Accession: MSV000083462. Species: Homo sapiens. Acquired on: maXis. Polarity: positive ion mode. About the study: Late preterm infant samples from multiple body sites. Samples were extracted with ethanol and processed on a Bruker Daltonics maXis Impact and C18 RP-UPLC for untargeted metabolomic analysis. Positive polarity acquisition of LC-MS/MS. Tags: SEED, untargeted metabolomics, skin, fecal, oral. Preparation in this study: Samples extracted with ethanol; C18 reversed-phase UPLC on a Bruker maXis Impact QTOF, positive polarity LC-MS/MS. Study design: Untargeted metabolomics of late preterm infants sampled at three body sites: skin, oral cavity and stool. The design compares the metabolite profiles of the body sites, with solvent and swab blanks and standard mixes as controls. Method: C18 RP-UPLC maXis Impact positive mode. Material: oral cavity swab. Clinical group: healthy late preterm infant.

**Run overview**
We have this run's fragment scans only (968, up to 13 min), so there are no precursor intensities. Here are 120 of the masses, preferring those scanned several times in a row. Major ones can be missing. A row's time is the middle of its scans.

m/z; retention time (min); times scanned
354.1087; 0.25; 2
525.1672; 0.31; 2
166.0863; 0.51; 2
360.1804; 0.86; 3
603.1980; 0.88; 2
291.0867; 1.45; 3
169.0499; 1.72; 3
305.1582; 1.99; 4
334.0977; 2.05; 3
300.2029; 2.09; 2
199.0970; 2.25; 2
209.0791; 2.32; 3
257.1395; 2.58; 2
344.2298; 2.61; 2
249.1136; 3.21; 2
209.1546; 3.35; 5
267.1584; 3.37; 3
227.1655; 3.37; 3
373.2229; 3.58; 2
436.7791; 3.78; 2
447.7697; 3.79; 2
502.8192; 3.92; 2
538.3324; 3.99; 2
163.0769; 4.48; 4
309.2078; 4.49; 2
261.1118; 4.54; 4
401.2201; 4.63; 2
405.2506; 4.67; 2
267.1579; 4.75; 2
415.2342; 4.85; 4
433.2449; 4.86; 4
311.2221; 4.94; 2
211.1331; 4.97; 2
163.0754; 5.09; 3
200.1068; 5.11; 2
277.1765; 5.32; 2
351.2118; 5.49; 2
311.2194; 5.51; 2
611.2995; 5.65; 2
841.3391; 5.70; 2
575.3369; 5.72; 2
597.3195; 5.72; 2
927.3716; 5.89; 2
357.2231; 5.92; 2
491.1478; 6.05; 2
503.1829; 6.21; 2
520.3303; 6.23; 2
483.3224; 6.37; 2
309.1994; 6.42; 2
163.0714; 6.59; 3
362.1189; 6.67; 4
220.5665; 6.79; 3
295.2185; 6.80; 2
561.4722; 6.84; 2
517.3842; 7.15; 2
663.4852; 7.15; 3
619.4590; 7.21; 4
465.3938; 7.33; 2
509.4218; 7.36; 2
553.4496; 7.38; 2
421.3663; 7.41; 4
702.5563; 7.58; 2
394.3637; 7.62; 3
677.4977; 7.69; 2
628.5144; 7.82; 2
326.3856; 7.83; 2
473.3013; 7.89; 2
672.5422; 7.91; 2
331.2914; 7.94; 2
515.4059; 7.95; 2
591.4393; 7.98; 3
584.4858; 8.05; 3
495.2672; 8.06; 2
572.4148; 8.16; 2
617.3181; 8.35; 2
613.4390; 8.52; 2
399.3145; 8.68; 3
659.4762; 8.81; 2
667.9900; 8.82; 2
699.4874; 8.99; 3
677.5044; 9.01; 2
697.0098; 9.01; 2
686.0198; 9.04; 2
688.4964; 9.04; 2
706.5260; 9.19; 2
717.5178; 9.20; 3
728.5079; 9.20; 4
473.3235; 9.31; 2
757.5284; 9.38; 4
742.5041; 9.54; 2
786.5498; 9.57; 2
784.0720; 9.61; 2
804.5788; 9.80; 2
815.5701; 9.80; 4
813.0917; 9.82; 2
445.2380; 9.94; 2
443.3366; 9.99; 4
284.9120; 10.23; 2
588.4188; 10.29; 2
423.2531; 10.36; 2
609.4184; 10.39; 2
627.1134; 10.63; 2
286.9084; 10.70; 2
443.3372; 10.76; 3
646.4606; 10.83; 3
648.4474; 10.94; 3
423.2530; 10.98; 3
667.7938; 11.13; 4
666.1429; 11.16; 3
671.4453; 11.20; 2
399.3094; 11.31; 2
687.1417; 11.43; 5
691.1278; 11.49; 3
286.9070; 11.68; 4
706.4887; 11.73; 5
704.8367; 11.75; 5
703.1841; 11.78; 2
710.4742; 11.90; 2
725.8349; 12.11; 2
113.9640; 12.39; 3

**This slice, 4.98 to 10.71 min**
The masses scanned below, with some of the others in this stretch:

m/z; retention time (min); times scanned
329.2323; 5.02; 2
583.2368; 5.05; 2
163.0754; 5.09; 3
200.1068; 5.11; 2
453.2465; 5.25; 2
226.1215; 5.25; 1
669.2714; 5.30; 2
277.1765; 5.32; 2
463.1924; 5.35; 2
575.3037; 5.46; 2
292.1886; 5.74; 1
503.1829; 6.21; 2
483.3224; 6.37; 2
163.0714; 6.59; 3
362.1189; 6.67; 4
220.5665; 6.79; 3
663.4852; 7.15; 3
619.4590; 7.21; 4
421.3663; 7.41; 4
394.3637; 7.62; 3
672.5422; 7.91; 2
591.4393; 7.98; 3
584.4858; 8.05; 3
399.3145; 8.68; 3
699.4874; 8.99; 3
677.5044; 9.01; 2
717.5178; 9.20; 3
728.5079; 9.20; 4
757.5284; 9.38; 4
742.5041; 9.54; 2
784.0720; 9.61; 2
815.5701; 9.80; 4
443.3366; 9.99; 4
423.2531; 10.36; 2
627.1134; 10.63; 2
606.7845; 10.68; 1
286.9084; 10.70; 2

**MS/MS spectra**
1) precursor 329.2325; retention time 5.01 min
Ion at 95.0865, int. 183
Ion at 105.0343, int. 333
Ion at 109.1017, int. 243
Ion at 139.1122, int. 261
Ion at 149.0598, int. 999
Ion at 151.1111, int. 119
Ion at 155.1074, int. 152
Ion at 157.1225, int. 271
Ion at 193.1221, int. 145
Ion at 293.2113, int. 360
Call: A weak lead: FA 18:2;O3, C18H32O5, [M+H]+.
Assigned peaks:
95.0865 = C7H11+
105.0343 = C7H5O+
109.1017 = C8H13+
139.1122 = C9H15O+
149.0598 = C9H9O2+
151.1111 = C10H15O+
155.1074 = C9H15O2+
157.1225 = C9H17O2+
293.2113 = C18H29O3+ loss of 2 H2O

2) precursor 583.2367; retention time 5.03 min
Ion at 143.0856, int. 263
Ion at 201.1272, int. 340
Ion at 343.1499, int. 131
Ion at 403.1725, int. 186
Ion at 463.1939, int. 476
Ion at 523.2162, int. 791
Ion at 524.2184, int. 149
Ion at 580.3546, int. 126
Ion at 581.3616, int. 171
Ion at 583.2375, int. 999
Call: Ion formula probably C26H40NaO13+.
Assigned peaks:
343.1499 = C18H24NaO5+
403.1725 = C20H28NaO7+
523.2162 = C24H36NaO11+ loss of C2H4O2
583.2375 = precursor

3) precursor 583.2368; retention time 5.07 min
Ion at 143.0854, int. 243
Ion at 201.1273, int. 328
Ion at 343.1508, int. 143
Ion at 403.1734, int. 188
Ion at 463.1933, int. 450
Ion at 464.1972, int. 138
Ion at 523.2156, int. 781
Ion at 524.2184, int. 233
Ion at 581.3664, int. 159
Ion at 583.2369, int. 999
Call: Ion formula probably C26H40NaO13+.
Assigned peaks:
343.1508 = C18H24NaO5+
403.1734 = C20H28NaO7+
523.2156 = C24H36NaO11+ loss of C2H4O2
583.2369 = precursor

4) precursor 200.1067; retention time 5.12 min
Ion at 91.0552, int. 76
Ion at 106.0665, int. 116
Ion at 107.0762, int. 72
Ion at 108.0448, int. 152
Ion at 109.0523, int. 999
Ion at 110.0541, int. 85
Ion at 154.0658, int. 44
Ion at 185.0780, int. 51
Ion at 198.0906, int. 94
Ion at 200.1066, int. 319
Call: Tentatively 3-(4-methylanilino)phenol, Cc1ccc(Nc2cccc(O)c2)cc1 or a related isomer (C13H13NO, [M+H]+).
Assigned peaks:
91.0552 = C7H7+
106.0665 = C7H8N+ loss of C6H6O
108.0448 = C6H6NO+ loss of C7H8
154.0658 = C11H8N+ loss of C2H6O
200.1066 = precursor

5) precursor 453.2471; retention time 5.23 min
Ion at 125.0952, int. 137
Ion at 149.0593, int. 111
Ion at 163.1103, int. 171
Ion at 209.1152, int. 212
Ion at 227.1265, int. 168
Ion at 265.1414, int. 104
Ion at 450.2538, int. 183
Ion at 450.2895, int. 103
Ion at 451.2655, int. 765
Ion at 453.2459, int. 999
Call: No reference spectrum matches. No confident formula.

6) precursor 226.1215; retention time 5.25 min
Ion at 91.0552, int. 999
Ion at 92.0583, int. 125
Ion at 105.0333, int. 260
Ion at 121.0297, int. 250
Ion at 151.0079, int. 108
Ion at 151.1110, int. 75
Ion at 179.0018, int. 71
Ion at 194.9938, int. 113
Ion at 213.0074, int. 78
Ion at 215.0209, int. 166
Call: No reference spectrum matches. Tentative formulas, best first: C8H21NO4P+ 0.17. Low-mass fragments fit 91.0552 C7H7+. Commonly read as 91.0552 (benzyl or tropylium), though other structures fit.

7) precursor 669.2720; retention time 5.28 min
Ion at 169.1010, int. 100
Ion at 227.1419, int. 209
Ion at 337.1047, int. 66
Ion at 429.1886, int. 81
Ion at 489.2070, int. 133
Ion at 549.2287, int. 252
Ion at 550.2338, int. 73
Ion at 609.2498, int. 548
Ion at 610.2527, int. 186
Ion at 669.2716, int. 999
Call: Ion formula probably C30H46NaO15+. A better scan would help confirm this.
Assigned peaks:
429.1886 = C22H30NaO7+
489.2070 = C24H34NaO9+
549.2287 = C26H38NaO11+
609.2498 = C28H42NaO13+ loss of C2H4O2
669.2716 = precursor

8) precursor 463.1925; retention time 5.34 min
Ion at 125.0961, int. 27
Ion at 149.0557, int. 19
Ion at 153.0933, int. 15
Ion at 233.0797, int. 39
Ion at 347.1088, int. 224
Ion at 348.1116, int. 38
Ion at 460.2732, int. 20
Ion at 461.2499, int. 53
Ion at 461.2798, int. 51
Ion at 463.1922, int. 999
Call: Ion formula probably C22H32NaO9+. A better scan would help confirm this.
Assigned peaks:
153.0933 = C9H13O2+
347.1088 = C16H20NaO7+
463.1922 = precursor

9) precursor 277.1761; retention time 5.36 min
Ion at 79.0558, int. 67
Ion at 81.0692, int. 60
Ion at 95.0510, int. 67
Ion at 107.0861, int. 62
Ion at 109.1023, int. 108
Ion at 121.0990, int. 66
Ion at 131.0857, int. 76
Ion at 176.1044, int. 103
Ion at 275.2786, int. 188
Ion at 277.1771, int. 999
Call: Ion formula probably C15H26NaO3+. A better scan would help confirm this.
Assigned peaks:
79.0558 = C6H7+
95.0510 = C6H7O+
107.0861 = C8H11+
109.1023 = C8H13+
277.1771 = precursor

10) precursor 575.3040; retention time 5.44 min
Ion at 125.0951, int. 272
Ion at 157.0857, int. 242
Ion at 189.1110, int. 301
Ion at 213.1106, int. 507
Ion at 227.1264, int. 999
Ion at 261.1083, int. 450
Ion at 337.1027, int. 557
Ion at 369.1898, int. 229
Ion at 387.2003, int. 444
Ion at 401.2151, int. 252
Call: Ion formula probably C28H47O12+.
Assigned peaks:
125.0951 = C8H13O+
157.0857 = C8H13O3+
189.1110 = C9H17O4+
227.1264 = C12H19O4+
369.1898 = C19H29O7+
387.2003 = C19H31O8+
401.2151 = C20H33O8+

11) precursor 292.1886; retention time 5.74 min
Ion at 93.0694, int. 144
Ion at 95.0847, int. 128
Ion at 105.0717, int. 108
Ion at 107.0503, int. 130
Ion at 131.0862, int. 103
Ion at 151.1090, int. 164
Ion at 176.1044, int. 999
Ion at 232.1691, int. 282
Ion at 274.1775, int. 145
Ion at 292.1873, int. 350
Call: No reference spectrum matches. Tentative formulas, best first: C12H26N3O5+ 0.62. If right, neutral C12H25N3O5, [M+H]+. If C12H26N3O5+: assigned ions: 274.1775 C12H24N3O4+, 232.1691 C10H22N3O3+, 176.1044 C6H14N3O3+, 151.1090 C5H15N2O3+, 131.0862 C10H11+, 107.0503 C7H7O+, 105.0717 C8H9+, 95.0847 C7H11+, 93.0694 C7H9+. Losses from the precursor: H2O to 274.1775, C2H4O2 to 232.1691.

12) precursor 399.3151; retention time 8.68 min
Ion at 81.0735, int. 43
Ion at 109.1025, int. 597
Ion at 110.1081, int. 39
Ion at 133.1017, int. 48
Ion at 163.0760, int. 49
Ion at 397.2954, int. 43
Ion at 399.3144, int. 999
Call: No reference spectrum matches. Tentative formulas, best first: C23H43O5+ 0.26. Low-mass fragments fit 109.1025 C8H13+.

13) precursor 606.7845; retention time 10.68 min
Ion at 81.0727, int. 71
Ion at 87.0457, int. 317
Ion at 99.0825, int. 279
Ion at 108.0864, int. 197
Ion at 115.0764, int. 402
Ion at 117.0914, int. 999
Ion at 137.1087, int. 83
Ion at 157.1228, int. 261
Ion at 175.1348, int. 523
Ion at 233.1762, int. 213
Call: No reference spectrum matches. No confident formula. Low-mass fragments fit 137.1087 C8H13N2+, 99.0825 C6H11O+, 87.0457 C4H7O2+.

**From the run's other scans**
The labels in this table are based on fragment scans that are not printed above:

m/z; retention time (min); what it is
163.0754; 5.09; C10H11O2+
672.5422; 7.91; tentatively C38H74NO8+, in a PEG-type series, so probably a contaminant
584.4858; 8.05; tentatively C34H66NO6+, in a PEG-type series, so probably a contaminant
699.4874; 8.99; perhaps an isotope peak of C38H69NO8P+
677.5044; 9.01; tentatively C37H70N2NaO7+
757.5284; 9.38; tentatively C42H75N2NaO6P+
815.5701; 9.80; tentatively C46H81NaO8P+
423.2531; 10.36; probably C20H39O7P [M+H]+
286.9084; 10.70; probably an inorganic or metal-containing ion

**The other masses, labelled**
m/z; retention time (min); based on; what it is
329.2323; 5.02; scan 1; tentatively FA 18:2;O3, C18H32O5 [M+H]+
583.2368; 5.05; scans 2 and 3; tentatively C26H40NaO13+
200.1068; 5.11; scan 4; tentatively 3-(4-methylanilino)phenol or an isomer, C13H13NO [M+H]+
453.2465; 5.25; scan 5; unlabelled
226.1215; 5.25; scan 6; unlabelled
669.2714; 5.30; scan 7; tentatively C30H46NaO15+
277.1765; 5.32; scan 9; tentatively C15H26NaO3+
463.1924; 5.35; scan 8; tentatively C22H32NaO9+
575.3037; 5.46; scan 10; tentatively C28H47O12+
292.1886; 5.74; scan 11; unlabelled
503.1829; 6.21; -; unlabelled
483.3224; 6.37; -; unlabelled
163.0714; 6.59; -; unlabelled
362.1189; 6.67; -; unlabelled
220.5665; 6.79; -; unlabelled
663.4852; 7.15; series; probably a PEG-type polymer or detergent, one of a series with steps of C2H4O
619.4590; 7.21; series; probably a PEG-type polymer or detergent, one of a series with steps of C2H4O
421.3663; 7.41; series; probably a PEG-type polymer or detergent, one of a series with steps of C2H4O
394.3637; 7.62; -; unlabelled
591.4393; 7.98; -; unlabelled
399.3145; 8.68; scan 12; unlabelled
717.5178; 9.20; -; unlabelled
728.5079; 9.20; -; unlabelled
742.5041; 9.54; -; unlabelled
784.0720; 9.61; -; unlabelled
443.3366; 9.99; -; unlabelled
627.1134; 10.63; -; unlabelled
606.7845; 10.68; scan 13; unlabelled